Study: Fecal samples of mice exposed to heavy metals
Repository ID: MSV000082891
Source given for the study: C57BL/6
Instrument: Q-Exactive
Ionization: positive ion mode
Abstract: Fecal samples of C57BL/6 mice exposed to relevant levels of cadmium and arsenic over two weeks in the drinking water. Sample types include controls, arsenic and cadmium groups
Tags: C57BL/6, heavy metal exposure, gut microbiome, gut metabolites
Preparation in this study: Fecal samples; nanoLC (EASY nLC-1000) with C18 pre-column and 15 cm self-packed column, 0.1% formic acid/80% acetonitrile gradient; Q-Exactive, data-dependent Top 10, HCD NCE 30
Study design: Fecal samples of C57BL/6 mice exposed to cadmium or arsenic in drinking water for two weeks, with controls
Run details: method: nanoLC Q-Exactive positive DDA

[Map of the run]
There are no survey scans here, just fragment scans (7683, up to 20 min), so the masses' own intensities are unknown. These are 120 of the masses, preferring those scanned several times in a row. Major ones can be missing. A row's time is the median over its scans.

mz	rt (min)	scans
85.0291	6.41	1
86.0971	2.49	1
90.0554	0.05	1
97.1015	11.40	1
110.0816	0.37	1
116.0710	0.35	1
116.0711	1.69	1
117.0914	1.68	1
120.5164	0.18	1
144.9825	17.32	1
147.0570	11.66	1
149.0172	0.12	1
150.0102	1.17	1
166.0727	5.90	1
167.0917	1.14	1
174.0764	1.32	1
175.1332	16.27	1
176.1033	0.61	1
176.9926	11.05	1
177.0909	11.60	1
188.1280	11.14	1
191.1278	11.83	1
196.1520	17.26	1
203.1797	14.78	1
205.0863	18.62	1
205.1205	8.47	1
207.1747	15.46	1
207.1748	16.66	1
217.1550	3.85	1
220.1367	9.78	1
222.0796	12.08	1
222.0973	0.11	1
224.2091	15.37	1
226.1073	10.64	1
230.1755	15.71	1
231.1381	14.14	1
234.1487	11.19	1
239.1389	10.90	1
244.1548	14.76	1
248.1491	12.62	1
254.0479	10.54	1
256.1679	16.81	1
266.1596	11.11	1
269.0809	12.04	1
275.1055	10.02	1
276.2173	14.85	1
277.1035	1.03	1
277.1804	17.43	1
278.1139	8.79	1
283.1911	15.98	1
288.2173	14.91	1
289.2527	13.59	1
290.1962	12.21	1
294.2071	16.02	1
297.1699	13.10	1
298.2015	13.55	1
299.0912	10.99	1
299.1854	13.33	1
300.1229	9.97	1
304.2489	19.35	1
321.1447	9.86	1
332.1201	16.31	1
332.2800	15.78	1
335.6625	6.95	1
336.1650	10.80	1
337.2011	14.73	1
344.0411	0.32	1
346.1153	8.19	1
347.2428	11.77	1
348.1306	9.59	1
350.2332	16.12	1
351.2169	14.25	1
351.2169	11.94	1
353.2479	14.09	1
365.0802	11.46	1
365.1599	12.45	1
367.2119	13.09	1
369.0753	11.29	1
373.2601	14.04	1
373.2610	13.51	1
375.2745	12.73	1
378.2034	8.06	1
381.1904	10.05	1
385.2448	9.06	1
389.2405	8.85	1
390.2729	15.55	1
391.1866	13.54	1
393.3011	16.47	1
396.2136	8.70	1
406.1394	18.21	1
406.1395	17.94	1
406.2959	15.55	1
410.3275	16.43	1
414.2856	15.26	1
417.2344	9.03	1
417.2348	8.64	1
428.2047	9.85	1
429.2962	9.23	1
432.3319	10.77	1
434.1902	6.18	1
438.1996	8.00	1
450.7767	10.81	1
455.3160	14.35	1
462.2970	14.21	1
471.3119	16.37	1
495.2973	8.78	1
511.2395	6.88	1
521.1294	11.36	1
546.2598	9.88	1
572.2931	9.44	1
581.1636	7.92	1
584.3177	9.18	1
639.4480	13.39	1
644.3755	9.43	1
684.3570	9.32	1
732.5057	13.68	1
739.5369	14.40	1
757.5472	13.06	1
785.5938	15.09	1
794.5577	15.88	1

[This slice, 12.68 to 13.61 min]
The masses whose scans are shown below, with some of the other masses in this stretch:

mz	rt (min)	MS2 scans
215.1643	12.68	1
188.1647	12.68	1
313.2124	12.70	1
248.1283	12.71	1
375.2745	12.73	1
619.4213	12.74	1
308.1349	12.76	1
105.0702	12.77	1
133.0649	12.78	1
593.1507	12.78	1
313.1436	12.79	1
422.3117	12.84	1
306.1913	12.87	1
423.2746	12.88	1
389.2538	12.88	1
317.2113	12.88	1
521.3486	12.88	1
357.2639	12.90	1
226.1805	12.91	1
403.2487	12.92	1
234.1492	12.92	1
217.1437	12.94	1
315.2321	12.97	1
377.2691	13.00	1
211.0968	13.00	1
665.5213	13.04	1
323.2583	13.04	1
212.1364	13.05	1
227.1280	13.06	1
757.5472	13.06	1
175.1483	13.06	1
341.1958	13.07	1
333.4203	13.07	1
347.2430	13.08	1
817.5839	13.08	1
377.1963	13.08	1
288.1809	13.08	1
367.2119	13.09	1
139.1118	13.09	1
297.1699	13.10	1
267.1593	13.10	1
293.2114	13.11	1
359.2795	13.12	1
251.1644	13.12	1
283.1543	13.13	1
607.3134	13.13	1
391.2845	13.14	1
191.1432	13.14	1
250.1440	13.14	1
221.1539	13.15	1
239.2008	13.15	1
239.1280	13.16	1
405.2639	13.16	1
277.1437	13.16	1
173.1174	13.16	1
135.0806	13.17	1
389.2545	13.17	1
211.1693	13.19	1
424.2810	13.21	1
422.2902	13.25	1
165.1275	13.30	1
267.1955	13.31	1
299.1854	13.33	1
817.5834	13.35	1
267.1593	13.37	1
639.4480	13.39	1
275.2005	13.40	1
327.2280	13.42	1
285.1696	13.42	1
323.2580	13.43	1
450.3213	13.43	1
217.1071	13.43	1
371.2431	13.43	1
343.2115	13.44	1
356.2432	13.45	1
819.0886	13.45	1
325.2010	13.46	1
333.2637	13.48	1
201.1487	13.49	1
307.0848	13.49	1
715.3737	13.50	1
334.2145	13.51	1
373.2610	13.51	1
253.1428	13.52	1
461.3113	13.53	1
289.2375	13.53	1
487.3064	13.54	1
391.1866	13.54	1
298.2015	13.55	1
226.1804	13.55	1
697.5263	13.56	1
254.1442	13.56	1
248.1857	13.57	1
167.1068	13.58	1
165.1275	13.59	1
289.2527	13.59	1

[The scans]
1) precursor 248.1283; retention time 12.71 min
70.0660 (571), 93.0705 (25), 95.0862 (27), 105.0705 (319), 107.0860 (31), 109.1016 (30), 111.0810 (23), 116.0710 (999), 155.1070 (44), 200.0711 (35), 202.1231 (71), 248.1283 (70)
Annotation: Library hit: O=C(O)C1CCCN1C(=O)CCc1ccccc1; C14H17NO3; [M+H]+.
Fragment ions: 70.0660 C4H8N+ pyrrolinium (proline/pyrrolidine immonium); 105.0705 C8H9+ (piece *CCc1ccccc1); 116.0710 C5H10NO2+ (piece *N1CCCC1C(=O)O); 202.1231 C13H16NO+ (loss of CH2O2); 248.1283 C14H18NO3+ precursor

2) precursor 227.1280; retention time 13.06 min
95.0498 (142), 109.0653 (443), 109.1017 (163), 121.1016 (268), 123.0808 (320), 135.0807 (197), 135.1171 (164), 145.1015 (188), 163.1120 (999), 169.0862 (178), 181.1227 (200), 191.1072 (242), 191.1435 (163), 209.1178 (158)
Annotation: Ion C12H19O4+, likely [M+H]+ of C12H18O4; structure open. (p = 0.81).
Fragment ions: 95.0498 C6H7O+ (loss of C6H12O3); 109.0653 C7H9O+ (loss of C5H10O3); 109.1017 C8H13+ (loss of C4H6O4); 121.1016 C9H13+ (loss of C3H6O4); 123.0808 C8H11O+ (loss of C4H8O3); 135.0807 C9H11O+ (loss of C3H8O3); 135.1171 C10H15+ (loss of C2H4O4); 145.1015 C11H13+; 163.1120 C11H15O+ (loss of CH2O2 + H2O); 169.0862 C9H13O3+ (loss of C3H6O); 181.1227 C11H17O2+ (loss of CH2O2); 191.1072 C12H15O2+ (loss of 2 H2O); 209.1178 C12H17O3+ (loss of H2O)

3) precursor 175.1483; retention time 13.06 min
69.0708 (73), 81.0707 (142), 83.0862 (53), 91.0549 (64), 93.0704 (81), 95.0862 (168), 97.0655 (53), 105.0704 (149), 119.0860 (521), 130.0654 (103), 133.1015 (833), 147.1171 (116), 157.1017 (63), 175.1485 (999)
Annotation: Composition C13H19+; not identified further. (p = 1.00).
Fragment ions: 69.0708 C5H9+ (loss of C8H10); 81.0707 C6H9+ (loss of C7H10); 83.0862 C6H11+ (loss of C7H8); 91.0549 C7H7+ (loss of C6H12); 93.0704 C7H9+ (loss of C6H10); 95.0862 C7H11+ (loss of C6H8); 105.0704 C8H9+ (loss of C5H10); 119.0860 C9H11+ (loss of C4H8); 133.1015 C10H13+ (loss of C3H6); 147.1171 C11H15+ (loss of C2H4); 175.1485 C13H19+ precursor

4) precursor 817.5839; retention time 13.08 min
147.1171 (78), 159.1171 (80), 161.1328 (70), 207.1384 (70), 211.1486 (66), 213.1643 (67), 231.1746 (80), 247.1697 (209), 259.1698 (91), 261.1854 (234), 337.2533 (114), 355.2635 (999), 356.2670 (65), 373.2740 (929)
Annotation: Composition C48H81O10+; not identified further. (p = 1.00). Class: Steroids and steroid derivatives.
Fragment ions: 147.1171 C11H15+; 159.1171 C12H15+; 161.1328 C12H17+; 207.1384 C13H19O2+; 211.1486 C16H19+; 213.1643 C16H21+; 231.1746 C16H23O+; 247.1697 C16H23O2+; 259.1698 C17H23O2+; 261.1854 C17H25O2+; 337.2533 C24H33O+; 355.2635 C24H35O2+; 373.2740 C24H37O3+

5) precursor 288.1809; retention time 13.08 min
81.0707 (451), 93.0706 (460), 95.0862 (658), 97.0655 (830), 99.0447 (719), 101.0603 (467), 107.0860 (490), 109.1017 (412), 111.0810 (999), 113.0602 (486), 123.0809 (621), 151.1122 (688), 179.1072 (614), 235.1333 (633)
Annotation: Composition C14H26NO5+; not identified further. (p = 0.98).
Fragment ions: 81.0707 C6H9+; 93.0706 C7H9+ (loss of C7H17NO5); 95.0862 C7H11+ (loss of C7H15NO5); 97.0655 C6H9O+ (loss of C8H17NO4); 99.0447 C5H7O2+ (loss of C9H19NO3); 101.0603 C5H9O2+ (loss of C9H17NO3); 107.0860 C8H11+ (loss of C6H15NO5); 109.1017 C8H13+ (loss of C6H13NO5); 111.0810 C7H11O+ (loss of C7H15NO4); 113.0602 C6H9O2+ (loss of C8H17NO3); 123.0809 C8H11O+ (loss of C6H15NO4); 151.1122 C10H15O+ (loss of C4H11NO4); 179.1072 C11H15O2+; 235.1333 C14H19O3+ (loss of 2 H2O + NH3)

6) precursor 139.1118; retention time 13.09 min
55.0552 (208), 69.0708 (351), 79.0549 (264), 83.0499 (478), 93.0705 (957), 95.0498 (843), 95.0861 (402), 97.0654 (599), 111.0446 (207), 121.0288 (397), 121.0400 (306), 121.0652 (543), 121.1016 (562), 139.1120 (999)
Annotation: Composition C9H15O+; not identified further. (p = 1.00).
Fragment ions: 55.0552 C4H7+ (loss of C5H8O); 69.0708 C5H9+ (loss of C4H6O); 79.0549 C6H7+ (loss of C3H8O); 83.0499 C5H7O+ (loss of C4H8); 93.0705 C7H9+ (loss of C2H6O); 95.0498 C6H7O+ (loss of C3H8); 95.0861 C7H11+ (loss of C2H4O); 97.0654 C6H9O+ (loss of C3H6); 121.1016 C9H13+ (loss of H2O); 139.1120 C9H15O+ precursor

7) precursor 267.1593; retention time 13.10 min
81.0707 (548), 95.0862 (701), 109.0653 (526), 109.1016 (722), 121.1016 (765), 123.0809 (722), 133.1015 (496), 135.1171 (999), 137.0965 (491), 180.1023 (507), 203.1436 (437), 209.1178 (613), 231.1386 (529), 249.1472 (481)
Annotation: Composition C15H23O4+; not identified further. (p = 1.00).
Fragment ions: 81.0707 C6H9+ (loss of C9H14O4); 95.0862 C7H11+ (loss of C8H12O4); 109.0653 C7H9O+ (loss of C8H14O3); 109.1016 C8H13+ (loss of C7H10O4); 121.1016 C9H13+ (loss of C6H10O4); 123.0809 C8H11O+ (loss of C7H12O3); 133.1015 C10H13+ (loss of C5H10O4); 135.1171 C10H15+ (loss of C5H8O4); 137.0965 C9H13O+ (loss of C6H10O3); 203.1436 C14H19O+ (loss of CH2O2 + H2O); 209.1178 C12H17O3+ (loss of C3H6O); 231.1386 C15H19O2+ (loss of 2 H2O)
Candidates, with the chance of each: Dihydroartemisinin, CC1CCC2C(C)C(O)OC3OC4(C)CCC1C32OO4 as [M+H-H2O]+, p=17%; CC1=COC2OC3(C)CCC4C(C)CCC1C24OO3 as [M+H]+, p=5%; Deoxyartemisinin, CC1CCC2C(C)C(=O)OC3OC4(C)CCC1C32O4 as [M+H]+, p=5%; something else, p=73%

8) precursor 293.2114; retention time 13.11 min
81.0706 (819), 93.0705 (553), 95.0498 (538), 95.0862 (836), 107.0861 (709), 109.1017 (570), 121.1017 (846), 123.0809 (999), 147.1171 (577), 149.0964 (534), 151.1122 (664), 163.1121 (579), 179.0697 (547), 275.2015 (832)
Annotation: Composition C18H29O3+; not identified further. (p = 1.00). Class: Fatty Acyls. May be an in-source fragment.
Fragment ions: 81.0706 C6H9+; 93.0705 C7H9+; 95.0498 C6H7O+ (loss of C12H22O2); 95.0862 C7H11+ (loss of C11H18O3); 107.0861 C8H11+ (loss of C10H18O3); 109.1017 C8H13+ (loss of C10H16O3); 121.1017 C9H13+ (loss of C9H16O3); 123.0809 C8H11O+ (loss of C10H18O2); 147.1171 C11H15+ (loss of C7H14O3); 149.0964 C10H13O+ (loss of C8H16O2); 151.1122 C10H15O+ (loss of C8H14O2); 163.1121 C11H15O+ (loss of C7H14O2); 275.2015 C18H27O2+ (loss of H2O)

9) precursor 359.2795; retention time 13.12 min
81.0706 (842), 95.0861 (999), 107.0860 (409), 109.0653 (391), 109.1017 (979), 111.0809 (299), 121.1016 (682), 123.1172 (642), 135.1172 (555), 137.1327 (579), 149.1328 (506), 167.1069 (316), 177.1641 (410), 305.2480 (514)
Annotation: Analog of 11-deoxy Prostaglandin F1-beta (CCCCCC(O)C=CC1CCC(O)C1CCCCCCC(=O)O); mass difference +18.0106, +H2O. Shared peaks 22, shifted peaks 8. Ion formula C20H39O5+. Treat the relationship as a lead only.
Fragment ions: 81.0706 C6H9+; 95.0861 C7H11+; 107.0860 C8H11+; 109.0653 C7H9O+; 109.1017 C8H13+; 111.0809 C7H11O+; 121.1016 C9H13+; 123.1172 C9H15+; 135.1172 C10H15+; 137.1327 C10H17+; 149.1328 C11H17+; 177.1641 C13H21+; 305.2480 C20H33O2+ (loss of 3 H2O)

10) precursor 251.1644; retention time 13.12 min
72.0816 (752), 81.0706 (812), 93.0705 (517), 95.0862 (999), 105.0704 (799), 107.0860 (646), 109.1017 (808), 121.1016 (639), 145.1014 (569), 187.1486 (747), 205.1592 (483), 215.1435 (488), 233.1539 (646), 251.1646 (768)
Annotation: Ion C15H23O3+, likely [M+H]+ of C15H22O3; structure open. (p = 0.96).
Fragment ions: 81.0706 C6H9+ (loss of C9H14O3); 93.0705 C7H9+ (loss of C8H14O3); 95.0862 C7H11+ (loss of C8H12O3); 105.0704 C8H9+ (loss of C7H14O3); 107.0860 C8H11+ (loss of C7H12O3); 109.1017 C8H13+ (loss of C7H10O3); 121.1016 C9H13+ (loss of C6H10O3); 145.1014 C11H13+ (loss of C4H10O3); 187.1486 C14H19+ (loss of CH2O2 + H2O); 205.1592 C14H21O+ (loss of CH2O2); 215.1435 C15H19O+ (loss of 2 H2O); 233.1539 C15H21O2+ (loss of H2O); 251.1646 C15H23O3+ precursor

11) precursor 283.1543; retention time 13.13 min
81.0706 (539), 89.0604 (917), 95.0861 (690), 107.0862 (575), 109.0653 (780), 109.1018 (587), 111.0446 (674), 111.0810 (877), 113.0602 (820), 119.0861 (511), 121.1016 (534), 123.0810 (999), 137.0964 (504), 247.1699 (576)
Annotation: Composition C15H23O5+; not identified further. (p = 1.00).
Fragment ions: 81.0706 C6H9+; 89.0604 C4H9O2+ (loss of C11H14O3); 95.0861 C7H11+ (loss of C8H12O5); 107.0862 C8H11+ (loss of C7H12O5); 109.0653 C7H9O+ (loss of C8H14O4); 109.1018 C8H13+ (loss of C7H10O5); 111.0446 C6H7O2+ (loss of C9H16O3); 111.0810 C7H11O+ (loss of C8H12O4); 113.0602 C6H9O2+ (loss of C9H14O3); 119.0861 C9H11+ (loss of C6H12O5); 121.1016 C9H13+ (loss of C6H10O5); 123.0810 C8H11O+ (loss of C7H12O4); 137.0964 C9H13O+ (loss of C6H10O4)

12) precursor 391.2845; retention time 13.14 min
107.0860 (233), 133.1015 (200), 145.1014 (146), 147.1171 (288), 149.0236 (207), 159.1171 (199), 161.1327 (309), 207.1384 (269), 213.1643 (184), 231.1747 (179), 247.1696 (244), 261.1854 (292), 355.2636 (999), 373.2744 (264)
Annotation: Neutral formula C24H40O5 ([M+H-H2O]+); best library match cholic acid, SMILES CC(CCC(=O)O)C1CCC2C3C(O)CC4CC(O)CCC4(C)C3CC(O)C12C. Belongs to Steroids and steroid derivatives.
Fragment ions: 107.0860 C8H11+; 133.1015 C10H13+; 145.1014 C11H13+; 147.1171 C11H15+; 159.1171 C12H15+; 161.1327 C12H17+; 207.1384 C13H19O2+ (loss of C11H20O2); 213.1643 C16H21+ (loss of C8H18O4); 231.1747 C16H23O+ (loss of C8H16O3); 247.1696 C16H23O2+ (loss of C8H16O2); 261.1854 C17H25O2+ (loss of C7H14O2); 355.2636 C24H35O2+ (loss of 2 H2O); 373.2744 C24H37O3+ (loss of H2O)

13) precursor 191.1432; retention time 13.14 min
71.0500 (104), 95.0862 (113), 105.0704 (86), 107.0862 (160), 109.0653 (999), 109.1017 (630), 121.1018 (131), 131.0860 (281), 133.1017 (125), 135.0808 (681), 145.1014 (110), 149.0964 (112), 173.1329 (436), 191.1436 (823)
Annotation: Composition C13H19O+; not identified further. (p = 1.00).
Fragment ions: 71.0500 C4H7O+ (loss of C9H12); 95.0862 C7H11+ (loss of C6H8O); 105.0704 C8H9+ (loss of C5H10O); 107.0862 C8H11+ (loss of C5H8O); 109.0653 C7H9O+ (loss of C6H10); 109.1017 C8H13+ (loss of C5H6O); 121.1018 C9H13+ (loss of C4H6O); 131.0860 C10H11+ (loss of C3H8O); 133.1017 C10H13+ (loss of C3H6O); 135.0808 C9H11O+ (loss of C4H8); 145.1014 C11H13+ (loss of C2H6O); 149.0964 C10H13O+ (loss of C3H6); 173.1329 C13H17+ (loss of H2O); 191.1436 C13H19O+ precursor

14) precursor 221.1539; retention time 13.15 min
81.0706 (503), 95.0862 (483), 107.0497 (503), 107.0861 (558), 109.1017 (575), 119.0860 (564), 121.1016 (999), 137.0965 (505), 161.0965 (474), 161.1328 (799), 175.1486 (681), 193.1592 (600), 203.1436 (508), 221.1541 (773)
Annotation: Composition C14H21O2+; not identified further. (p = 1.00).
Fragment ions: 81.0706 C6H9+ (loss of C8H12O2); 95.0862 C7H11+ (loss of C7H10O2); 107.0497 C7H7O+ (loss of C7H14O); 107.0861 C8H11+ (loss of C6H10O2); 109.1017 C8H13+ (loss of C6H8O2); 119.0860 C9H11+ (loss of C5H10O2); 121.1016 C9H13+ (loss of C5H8O2); 137.0965 C9H13O+ (loss of C5H8O); 161.0965 C11H13O+ (loss of C3H8O); 161.1328 C12H17+ (loss of C2H4O2); 175.1486 C13H19+ (loss of CH2O2); 193.1592 C13H21O+ (loss of CO); 203.1436 C14H19O+ (loss of H2O); 221.1541 C14H21O2+ precursor

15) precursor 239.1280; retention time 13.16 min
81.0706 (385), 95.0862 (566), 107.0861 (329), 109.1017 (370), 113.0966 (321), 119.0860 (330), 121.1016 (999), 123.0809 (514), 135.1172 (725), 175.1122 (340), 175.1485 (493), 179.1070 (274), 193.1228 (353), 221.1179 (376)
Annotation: Composition C13H19O4+; not identified further. (p = 1.00).
Fragment ions: 81.0706 C6H9+ (loss of C7H10O4); 95.0862 C7H11+ (loss of C6H8O4); 107.0861 C8H11+ (loss of C5H8O4); 109.1017 C8H13+ (loss of C5H6O4); 113.0966 C7H13O+ (loss of C6H6O3); 119.0860 C9H11+ (loss of C4H8O4); 121.1016 C9H13+ (loss of C4H6O4); 123.0809 C8H11O+ (loss of C5H8O3); 135.1172 C10H15+ (loss of C3H4O4); 175.1122 C12H15O+ (loss of CH2O2 + H2O); 179.1070 C11H15O2+ (loss of C2H4O2); 193.1228 C12H17O2+ (loss of CH2O2); 221.1179 C13H17O3+ (loss of H2O)

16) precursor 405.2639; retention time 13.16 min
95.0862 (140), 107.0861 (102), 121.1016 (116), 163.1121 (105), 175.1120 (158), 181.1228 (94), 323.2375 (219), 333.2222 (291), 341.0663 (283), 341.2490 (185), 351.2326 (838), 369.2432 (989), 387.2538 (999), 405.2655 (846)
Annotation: Ion C24H37O5+, likely [M+H]+ of C24H36O5; structure open. (p = 0.83). Class: Steroids and steroid derivatives.
Fragment ions: 95.0862 C7H11+; 107.0861 C8H11+; 121.1016 C9H13+; 163.1121 C11H15O+; 175.1120 C12H15O+; 181.1228 C11H17O2+; 323.2375 C23H31O+; 333.2222 C24H29O+; 341.2490 C23H33O2+ (loss of CH2O2 + H2O); 351.2326 C24H31O2+ (loss of 3 H2O); 369.2432 C24H33O3+ (loss of 2 H2O); 387.2538 C24H35O4+ (loss of H2O); 405.2655 C24H37O5+ precursor
Candidates for C24H36O5 [M+H]+, with the chance of each: 12alpha-hydroxy-3,7-diketocholanic acid, CC(CCC(=O)O)C1CCC2C3C(=O)CC4CC(=O)CCC4(C)C3CC(O)C12C, p=15%; 3alpha,12alpha-Dihydroxy-6-oxo-5beta-chol-7-en-24-oic Acid, CC(CCC(=O)O)C1CCC2C3=CC(=O)C4CC(O)CCC4(C)C3CC(O)C21C, p=9%; 6,7-diketolithocholic acid, CC(CCC(=O)O)C1CCC2C3C(=O)C(=O)C4CC(O)CCC4(C)C3CCC12C, p=4%; 3alpha-Hydroxy-1,7-dioxo-5beta-cholan-24-oic Acid, CC(CCC(=O)O)C1CCC2C3C(=O)CC4CC(O)CC(=O)C4(C)C3CCC12C, p=4%; 2beta,3beta-Dihydroxy-6-oxo-5alpha-chol-7-en-24-oic acid, CC(CCC(=O)O)C1CCC2C3=CC(=O)C4CC(O)C(O)CC4(C)C3CCC21C, p=3%; something else, p=65%

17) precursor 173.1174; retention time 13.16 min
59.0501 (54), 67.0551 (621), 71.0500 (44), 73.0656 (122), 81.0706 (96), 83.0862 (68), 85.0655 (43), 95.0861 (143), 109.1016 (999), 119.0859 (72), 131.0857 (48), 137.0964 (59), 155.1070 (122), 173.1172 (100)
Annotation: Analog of FA 9:2; mass difference +18.0106, +H2O. (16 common, 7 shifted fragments) Ion formula C9H17O3+. Probably water added: a hydrated form, or a less dehydrated ion of the same compound; the site is not known. The link is tentative.
Fragment ions: 59.0501 C3H7O+ (loss of C6H10O2); 67.0551 C5H7+ (loss of C4H10O3); 71.0500 C4H7O+ (loss of C5H10O2); 73.0656 C4H9O+ (loss of C5H8O2); 81.0706 C6H9+ (loss of C3H8O3); 83.0862 C6H11+ (loss of C3H6O3); 85.0655 C5H9O+ (loss of C4H8O2); 95.0861 C7H11+ (loss of C2H6O3); 109.1016 C8H13+ (loss of CH2O2 + H2O); 119.0859 C9H11+ (loss of 3 H2O); 137.0964 C9H13O+ (loss of 2 H2O); 155.1070 C9H15O2+ (loss of H2O); 173.1172 C9H17O3+ precursor

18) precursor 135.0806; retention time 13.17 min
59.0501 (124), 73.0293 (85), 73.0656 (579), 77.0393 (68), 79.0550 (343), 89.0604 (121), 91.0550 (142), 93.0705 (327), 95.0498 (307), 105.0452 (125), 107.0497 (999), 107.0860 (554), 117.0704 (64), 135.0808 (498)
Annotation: Composition C9H11O+; not identified further. (p = 1.00).
Fragment ions: 59.0501 C3H7O+ (loss of C6H4); 77.0393 C6H5+ (loss of C3H6O); 79.0550 C6H7+ (loss of C3H4O); 91.0550 C7H7+ (loss of C2H4O); 93.0705 C7H9+ (loss of C2H2O); 95.0498 C6H7O+ (loss of C3H4); 107.0497 C7H7O+ (loss of C2H4); 107.0860 C8H11+ (loss of CO); 117.0704 C9H9+ (loss of H2O); 135.0808 C9H11O+ precursor

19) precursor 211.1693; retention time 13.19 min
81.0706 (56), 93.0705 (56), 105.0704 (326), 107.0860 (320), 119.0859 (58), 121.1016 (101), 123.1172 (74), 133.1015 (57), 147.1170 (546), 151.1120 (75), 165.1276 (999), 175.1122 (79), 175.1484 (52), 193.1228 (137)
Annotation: Ion C13H23O2+, likely [M+H]+ of C13H22O2; structure open. (p = 0.72).
Fragment ions: 81.0706 C6H9+ (loss of C7H14O2); 93.0705 C7H9+ (loss of C6H14O2); 105.0704 C8H9+; 107.0860 C8H11+ (loss of C5H12O2); 121.1016 C9H13+ (loss of C4H10O2); 123.1172 C9H15+ (loss of C4H8O2); 133.1015 C10H13+; 147.1170 C11H15+; 151.1120 C10H15O+ (loss of C3H8O); 165.1276 C11H17O+ (loss of C2H6O); 175.1484 C13H19+ (loss of 2 H2O)

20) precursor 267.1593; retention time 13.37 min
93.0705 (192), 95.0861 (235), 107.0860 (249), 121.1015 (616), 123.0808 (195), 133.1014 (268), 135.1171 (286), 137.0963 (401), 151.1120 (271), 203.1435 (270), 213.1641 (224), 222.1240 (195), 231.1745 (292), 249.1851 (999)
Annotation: Ion C15H23O4+, likely [M+H]+ of C15H22O4; structure open. (p = 0.72).
Fragment ions: 93.0705 C7H9+ (loss of C8H14O4); 95.0861 C7H11+ (loss of C8H12O4); 107.0860 C8H11+ (loss of C7H12O4); 121.1015 C9H13+ (loss of C6H10O4); 123.0808 C8H11O+ (loss of C7H12O3); 133.1014 C10H13+ (loss of C5H10O4); 135.1171 C10H15+ (loss of C5H8O4); 137.0963 C9H13O+ (loss of C6H10O3); 151.1120 C10H15O+ (loss of C5H8O3); 203.1435 C14H19O+ (loss of CH2O2 + H2O)

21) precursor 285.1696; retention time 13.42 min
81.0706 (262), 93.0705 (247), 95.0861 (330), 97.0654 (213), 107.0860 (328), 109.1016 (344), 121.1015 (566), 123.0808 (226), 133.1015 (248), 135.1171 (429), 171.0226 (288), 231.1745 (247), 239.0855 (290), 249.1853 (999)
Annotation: Ion formula probably C15H25O5+. (p = 0.57).
Fragment ions: 81.0706 C6H9+; 93.0705 C7H9+ (loss of C8H16O5); 95.0861 C7H11+ (loss of C8H14O5); 97.0654 C6H9O+ (loss of C9H16O4); 107.0860 C8H11+ (loss of C7H14O5); 109.1016 C8H13+ (loss of C7H12O5); 121.1015 C9H13+ (loss of C6H12O5); 123.0808 C8H11O+ (loss of C7H14O4); 133.1015 C10H13+ (loss of C5H12O5); 135.1171 C10H15+ (loss of C5H10O5)

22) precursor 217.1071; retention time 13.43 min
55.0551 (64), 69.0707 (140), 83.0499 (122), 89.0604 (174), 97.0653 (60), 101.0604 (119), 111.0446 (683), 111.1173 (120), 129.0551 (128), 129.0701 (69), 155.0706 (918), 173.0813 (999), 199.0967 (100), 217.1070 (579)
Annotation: [M+H]+ of C10H16O5; best candidate, uncertain: Lactone G (AA-DEG), O=C1CCCCC(=O)OCCOCCO1. (p = 0.60).
Fragment ions: 55.0551 C4H7+ (loss of C6H10O5); 69.0707 C5H9+ (loss of C5H8O5); 83.0499 C5H7O+ (loss of C5H10O4); 89.0604 C4H9O2+ (loss of C6H8O3); 97.0653 C6H9O+ (loss of C4H8O4); 101.0604 C5H9O2+ (loss of C5H8O3); 111.0446 C6H7O2+ (loss of C4H10O3); 111.1173 C8H15+ (loss of C2H2O5); 129.0551 C6H9O3+ (loss of C4H8O2); 155.0706 C8H11O3+ (loss of C2H6O2); 173.0813 C8H13O4+ (loss of C2H4O); 199.0967 C10H15O4+ (loss of H2O); 217.1070 C10H17O5+ precursor
Candidates for C10H16O5 [M+H]+, with the chance of each: Lactone G (AA-DEG), O=C1CCCCC(=O)OCCOCCO1, p=60%; something else, p=40%

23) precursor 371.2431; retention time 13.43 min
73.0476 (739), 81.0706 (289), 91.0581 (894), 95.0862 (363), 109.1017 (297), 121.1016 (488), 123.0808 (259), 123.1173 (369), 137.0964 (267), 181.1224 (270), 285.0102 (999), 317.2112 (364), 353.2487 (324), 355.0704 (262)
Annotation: Ion formula probably C20H35O6+. (p = 0.59).
Fragment ions: 81.0706 C6H9+; 95.0862 C7H11+; 109.1017 C8H13+; 121.1016 C9H13+; 123.0808 C8H11O+; 123.1173 C9H15+; 137.0964 C9H13O+; 181.1224 C11H17O2+ (loss of C9H18O4); 317.2112 C20H29O3+ (loss of 3 H2O)

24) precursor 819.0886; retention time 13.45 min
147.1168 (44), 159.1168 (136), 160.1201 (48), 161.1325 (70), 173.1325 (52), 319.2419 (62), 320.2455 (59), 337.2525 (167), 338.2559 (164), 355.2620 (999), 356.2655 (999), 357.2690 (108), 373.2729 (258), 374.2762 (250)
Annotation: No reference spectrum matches. Formula: undetermined. Small ions: 173.1325 C13H17+, 161.1325 C12H17+, 159.1168 C12H15+.

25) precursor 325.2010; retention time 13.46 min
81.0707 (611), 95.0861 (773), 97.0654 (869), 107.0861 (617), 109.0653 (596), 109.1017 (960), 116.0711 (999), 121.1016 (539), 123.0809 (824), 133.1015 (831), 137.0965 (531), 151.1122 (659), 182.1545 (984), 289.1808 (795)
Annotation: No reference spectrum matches. Formula: undetermined. Neutral losses: 2 H2O to 289.1808. Small ions: 133.1015 C10H13+, 121.1016 C9H13+, 116.0711 C5H10NO2+, 109.1017 C8H13+, 109.0653 C7H9O+, 107.0861 C8H11+, 97.0654 C6H9O+, 95.0861 C7H11+, 81.0707 C6H9+.

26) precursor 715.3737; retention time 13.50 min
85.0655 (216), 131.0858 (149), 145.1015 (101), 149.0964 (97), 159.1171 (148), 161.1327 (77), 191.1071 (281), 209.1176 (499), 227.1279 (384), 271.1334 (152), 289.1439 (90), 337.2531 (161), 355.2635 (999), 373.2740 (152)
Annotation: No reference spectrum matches. Ranked ion formulas (unconfirmed): C32H59O17+, score 0.52. The first would be C32H58O17 as [M+H]+. Assuming C32H59O17+: assigned ions: 373.2740 C24H37O3+, 355.2635 C24H35O2+, 337.2531 C24H33O+, 289.1439 C17H21O4+, 271.1334 C17H19O3+, 227.1279 C12H19O4+, 209.1176 C12H17O3+, 191.1071 C12H15O2+, 161.1327 C12H17+, 159.1171 C12H15+, 149.0964 C10H13O+, 145.1015 C11H13+, 131.0858 C10H11+, 85.0655 C5H9O+.

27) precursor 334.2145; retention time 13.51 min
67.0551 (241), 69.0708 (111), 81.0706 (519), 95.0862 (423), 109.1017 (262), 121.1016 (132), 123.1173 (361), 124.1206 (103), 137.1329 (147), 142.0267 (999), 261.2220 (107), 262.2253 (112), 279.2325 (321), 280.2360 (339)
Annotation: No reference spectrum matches. Formula: undetermined. Small ions: 137.1329 C10H17+, 123.1173 C9H15+, 121.1016 C9H13+, 109.1017 C8H13+, 95.0862 C7H11+, 81.0706 C6H9+, 69.0708 C5H9+, 67.0551 C5H7+.

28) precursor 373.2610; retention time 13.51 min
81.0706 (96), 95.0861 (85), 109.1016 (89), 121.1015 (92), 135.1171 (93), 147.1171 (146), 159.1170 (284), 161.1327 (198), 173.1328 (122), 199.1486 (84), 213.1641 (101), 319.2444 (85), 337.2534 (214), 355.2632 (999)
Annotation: Ion formula probably C20H37O6+. Another ion of the same compound would help confirm this. Much of the strong signal is not assigned to this ion.

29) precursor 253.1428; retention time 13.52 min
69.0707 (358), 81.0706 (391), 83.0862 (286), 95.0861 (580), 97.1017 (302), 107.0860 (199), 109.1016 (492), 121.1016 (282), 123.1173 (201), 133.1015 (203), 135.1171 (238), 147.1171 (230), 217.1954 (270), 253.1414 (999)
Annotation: Ion C12H22NaO4+, likely [M+Na]+ of C12H22O4; structure open. (p = 0.75).
Fragment ions: 69.0707 C5H9+ (loss of C7H13NaO4); 81.0706 C6H9+ (loss of C6H13NaO4); 83.0862 C6H11+ (loss of C6H11NaO4); 95.0861 C7H11+ (loss of C5H11NaO4); 97.1017 C7H13+ (loss of C5H9NaO4); 107.0860 C8H11+; 109.1016 C8H13+ (loss of C4H9NaO4); 121.1016 C9H13+; 123.1173 C9H15+ (loss of C3H7NaO4); 133.1015 C10H13+; 135.1171 C10H15+; 147.1171 C11H15+; 253.1414 C12H22NaO4+ precursor

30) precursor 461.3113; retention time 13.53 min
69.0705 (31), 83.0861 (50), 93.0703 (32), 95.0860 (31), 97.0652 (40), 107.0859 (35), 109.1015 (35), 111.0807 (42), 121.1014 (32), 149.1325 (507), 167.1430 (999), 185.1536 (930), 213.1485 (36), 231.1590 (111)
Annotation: Ion formula probably C24H45O8+. (p = 0.81).
Fragment ions: 83.0861 C6H11+; 111.0807 C7H11O+; 149.1325 C11H17+; 167.1430 C11H19O+; 185.1536 C11H21O2+; 231.1590 C12H23O4+

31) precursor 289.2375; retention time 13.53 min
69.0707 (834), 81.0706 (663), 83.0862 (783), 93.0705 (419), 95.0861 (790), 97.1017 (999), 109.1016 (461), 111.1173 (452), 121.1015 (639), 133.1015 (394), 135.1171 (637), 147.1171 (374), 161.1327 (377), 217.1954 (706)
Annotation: Ion C16H33O4+, likely [M+H]+ of C16H32O4; structure open. (p = 1.00). Class: Fatty Acyls.
Fragment ions: 69.0707 C5H9+; 81.0706 C6H9+; 83.0862 C6H11+; 93.0705 C7H9+; 95.0861 C7H11+; 97.1017 C7H13+ (loss of C9H20O4); 109.1016 C8H13+; 111.1173 C8H15+ (loss of C8H18O4); 121.1015 C9H13+; 133.1015 C10H13+; 135.1171 C10H15+; 147.1171 C11H15+; 217.1954 C16H25+
Candidates for C16H32O4 [M+H]+, with the chance of each: 10,16-dihydroxyhexadecanoic acid, O=C(O)CCCCCCCCC(O)CCCCCCO, p=13%; 9,16-dihydroxy-palmitic acid, O=C(O)CCCCCCCC(O)CCCCCCCO, p=5%; 11,16-dihydroxyhexadecanoic acid, O=C(O)CCCCCCCCCC(O)CCCCCO, p=3%; something else, p=79%

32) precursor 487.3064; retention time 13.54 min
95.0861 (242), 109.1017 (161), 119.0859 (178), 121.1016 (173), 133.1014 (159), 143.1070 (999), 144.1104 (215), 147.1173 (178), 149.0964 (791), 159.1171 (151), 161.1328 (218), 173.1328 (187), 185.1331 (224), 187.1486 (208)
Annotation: Ion formula probably C29H43O6+. (p = 0.90).
Fragment ions: 95.0861 C7H11+; 109.1017 C8H13+; 119.0859 C9H11+; 121.1016 C9H13+; 133.1014 C10H13+; 143.1070 C8H15O2+; 147.1173 C11H15+; 149.0964 C10H13O+; 159.1171 C12H15+; 161.1328 C12H17+; 173.1328 C13H17+; 185.1331 C14H17+; 187.1486 C14H19+

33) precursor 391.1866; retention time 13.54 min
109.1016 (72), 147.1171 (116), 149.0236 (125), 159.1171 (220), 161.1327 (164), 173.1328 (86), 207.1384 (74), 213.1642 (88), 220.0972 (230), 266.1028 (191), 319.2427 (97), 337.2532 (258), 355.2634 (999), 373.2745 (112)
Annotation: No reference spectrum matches. Formula: undetermined. Small ions: 173.1328 C13H17+, 161.1327 C12H17+, 159.1171 C12H15+, 147.1171 C11H15+, 109.1016 C8H13+.

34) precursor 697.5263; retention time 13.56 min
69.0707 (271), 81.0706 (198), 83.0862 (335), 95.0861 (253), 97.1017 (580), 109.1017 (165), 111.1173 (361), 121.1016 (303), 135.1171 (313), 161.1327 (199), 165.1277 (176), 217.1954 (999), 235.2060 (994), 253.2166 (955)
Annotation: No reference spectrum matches. Ranked ion formulas (unconfirmed): C40H73O9+, score 0.85. The first would be C40H72O9 as [M+H]+. Assuming C40H73O9+: fragment formulas: 253.2166 C16H29O2+, 235.2060 C16H27O+, 217.1954 C16H25+, 165.1277 C11H17O+, 161.1327 C12H17+, 135.1171 C10H15+, 121.1016 C9H13+, 111.1173 C8H15+, 109.1017 C8H13+, 97.1017 C7H13+, 95.0861 C7H11+, 83.0862 C6H11+, 81.0706 C6H9+, 69.0707 C5H9+.

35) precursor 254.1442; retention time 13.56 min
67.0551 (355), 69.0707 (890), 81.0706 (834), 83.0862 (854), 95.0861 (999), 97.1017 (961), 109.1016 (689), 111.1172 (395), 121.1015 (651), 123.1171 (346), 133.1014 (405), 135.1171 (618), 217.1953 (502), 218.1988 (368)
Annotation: Ion formula probably C12H22NaO4+. The selected precursor is its M+1 isotope peak. (p = 0.69)

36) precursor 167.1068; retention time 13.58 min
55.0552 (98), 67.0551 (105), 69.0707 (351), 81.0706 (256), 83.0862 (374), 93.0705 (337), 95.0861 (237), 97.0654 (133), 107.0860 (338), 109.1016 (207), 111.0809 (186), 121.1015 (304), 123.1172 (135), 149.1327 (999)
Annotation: Composition C10H15O2+; not identified further. (p = 0.99).
Fragment ions: 55.0552 C4H7+ (loss of C6H8O2); 67.0551 C5H7+ (loss of C5H8O2); 69.0707 C5H9+ (loss of C5H6O2); 81.0706 C6H9+ (loss of C4H6O2); 83.0862 C6H11+ (loss of C4H4O2); 93.0705 C7H9+ (loss of C3H6O2); 95.0861 C7H11+ (loss of C3H4O2); 97.0654 C6H9O+ (loss of C4H6O); 107.0860 C8H11+ (loss of C2H4O2); 109.1016 C8H13+ (loss of C2H2O2); 111.0809 C7H11O+ (loss of C3H4O); 121.1015 C9H13+ (loss of CH2O2); 123.1172 C9H15+ (loss of CO2)

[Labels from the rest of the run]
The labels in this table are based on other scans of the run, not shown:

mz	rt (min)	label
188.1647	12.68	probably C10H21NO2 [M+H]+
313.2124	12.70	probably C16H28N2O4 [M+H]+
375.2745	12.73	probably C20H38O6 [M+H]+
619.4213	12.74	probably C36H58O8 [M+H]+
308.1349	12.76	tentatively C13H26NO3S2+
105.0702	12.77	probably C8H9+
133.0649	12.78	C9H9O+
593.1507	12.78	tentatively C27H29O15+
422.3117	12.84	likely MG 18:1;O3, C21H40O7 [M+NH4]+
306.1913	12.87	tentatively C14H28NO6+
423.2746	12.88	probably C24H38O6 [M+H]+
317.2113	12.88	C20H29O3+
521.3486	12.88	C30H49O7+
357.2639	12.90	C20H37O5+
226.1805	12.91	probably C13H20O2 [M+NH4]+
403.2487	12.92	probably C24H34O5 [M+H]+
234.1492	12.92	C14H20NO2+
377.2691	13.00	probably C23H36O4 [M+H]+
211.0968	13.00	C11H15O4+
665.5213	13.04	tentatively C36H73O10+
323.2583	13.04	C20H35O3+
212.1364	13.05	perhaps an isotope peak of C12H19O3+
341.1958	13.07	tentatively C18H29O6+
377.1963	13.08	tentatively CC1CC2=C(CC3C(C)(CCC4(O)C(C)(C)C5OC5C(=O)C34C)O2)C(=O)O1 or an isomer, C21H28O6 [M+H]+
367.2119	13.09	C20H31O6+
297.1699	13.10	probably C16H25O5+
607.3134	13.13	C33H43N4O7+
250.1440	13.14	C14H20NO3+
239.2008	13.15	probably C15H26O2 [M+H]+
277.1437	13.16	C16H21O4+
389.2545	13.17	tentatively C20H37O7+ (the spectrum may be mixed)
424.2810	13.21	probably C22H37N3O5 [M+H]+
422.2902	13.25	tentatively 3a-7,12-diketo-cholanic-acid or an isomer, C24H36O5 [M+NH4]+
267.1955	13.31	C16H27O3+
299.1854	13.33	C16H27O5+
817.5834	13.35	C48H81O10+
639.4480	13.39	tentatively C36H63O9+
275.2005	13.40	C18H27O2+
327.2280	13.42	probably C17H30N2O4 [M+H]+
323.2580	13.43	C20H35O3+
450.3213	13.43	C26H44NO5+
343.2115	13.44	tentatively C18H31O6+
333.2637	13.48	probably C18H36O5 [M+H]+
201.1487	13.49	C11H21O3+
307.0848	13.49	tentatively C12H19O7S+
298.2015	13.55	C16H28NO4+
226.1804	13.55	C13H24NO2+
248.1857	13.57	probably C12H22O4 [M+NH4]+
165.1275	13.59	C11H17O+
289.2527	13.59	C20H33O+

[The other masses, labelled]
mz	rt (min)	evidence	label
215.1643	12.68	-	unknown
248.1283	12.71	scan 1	putatively O=C(O)C1CCCN1C(=O)CCc1ccccc1, C14H17NO3 [M+H]+
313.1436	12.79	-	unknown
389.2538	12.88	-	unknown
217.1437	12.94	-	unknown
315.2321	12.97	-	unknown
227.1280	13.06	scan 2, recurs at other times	probably C12H18O4 [M+H]+ (perhaps background, or a peak's tail)
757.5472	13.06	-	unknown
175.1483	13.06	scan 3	C13H19+
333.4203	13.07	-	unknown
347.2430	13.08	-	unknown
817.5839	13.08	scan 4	C48H81O10+
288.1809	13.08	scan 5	C14H26NO5+
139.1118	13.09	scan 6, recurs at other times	C9H15O+ (perhaps background, or a peak's tail)
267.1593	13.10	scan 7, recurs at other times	C15H23O4+ (perhaps background, or a peak's tail)
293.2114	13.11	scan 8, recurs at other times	C18H29O3+ (perhaps background, or a peak's tail)
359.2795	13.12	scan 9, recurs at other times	C20H39O5+ (perhaps background, or a peak's tail)
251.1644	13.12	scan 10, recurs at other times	probably C15H22O3 [M+H]+ (perhaps background, or a peak's tail)
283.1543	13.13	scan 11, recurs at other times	C15H23O5+ (perhaps background, or a peak's tail)
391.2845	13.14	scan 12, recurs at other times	putatively cholic acid, C24H40O5 [M+H-H2O]+ (perhaps background, or a peak's tail)
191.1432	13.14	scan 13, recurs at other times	C13H19O+ (perhaps background, or a peak's tail)
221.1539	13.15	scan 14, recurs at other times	C14H21O2+ (perhaps background, or a peak's tail)
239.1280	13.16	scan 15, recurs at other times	C13H19O4+ (perhaps background, or a peak's tail)
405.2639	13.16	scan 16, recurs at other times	probably C24H36O5 [M+H]+ (perhaps background, or a peak's tail)
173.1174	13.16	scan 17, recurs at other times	C9H17O3+ (perhaps background, or a peak's tail)
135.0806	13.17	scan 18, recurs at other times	C9H11O+ (perhaps background, or a peak's tail)
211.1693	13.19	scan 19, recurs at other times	probably C13H22O2 [M+H]+ (perhaps background, or a peak's tail)
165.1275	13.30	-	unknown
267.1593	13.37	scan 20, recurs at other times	probably C15H22O4 [M+H]+ (perhaps background, or a peak's tail)
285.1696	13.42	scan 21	tentatively C15H25O5+
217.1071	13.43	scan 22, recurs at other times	tentatively Lactone G (AA-DEG), C10H16O5 [M+H]+, usually a lab contaminant (perhaps background, or a peak's tail)
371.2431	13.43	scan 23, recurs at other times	tentatively C20H35O6+ (perhaps background, or a peak's tail)
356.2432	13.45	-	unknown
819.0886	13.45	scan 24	unknown
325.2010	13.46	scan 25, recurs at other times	unknown (perhaps background, or a peak's tail)
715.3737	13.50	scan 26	unknown
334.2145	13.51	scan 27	unknown
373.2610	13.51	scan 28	tentatively C20H37O6+ (the spectrum may be mixed)
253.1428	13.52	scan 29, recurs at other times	probably C12H22O4 [M+Na]+ (perhaps background, or a peak's tail)
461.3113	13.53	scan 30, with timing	probably [2M+H]+ of the molecule that gives 248.1857 (C12H22O4)
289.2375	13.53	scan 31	probably C16H32O4 [M+H]+
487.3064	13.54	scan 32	tentatively C29H43O6+
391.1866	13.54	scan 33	unknown
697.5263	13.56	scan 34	unknown
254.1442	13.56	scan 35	perhaps an isotope peak of C12H22NaO4+
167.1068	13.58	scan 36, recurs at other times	C10H15O2+ (perhaps background, or a peak's tail)

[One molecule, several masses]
- At 13.57 min, 2 masses probably come from one molecule, C12H22O4: 248.1857 [M+NH4]+ and 461.3113 [2M+H]+.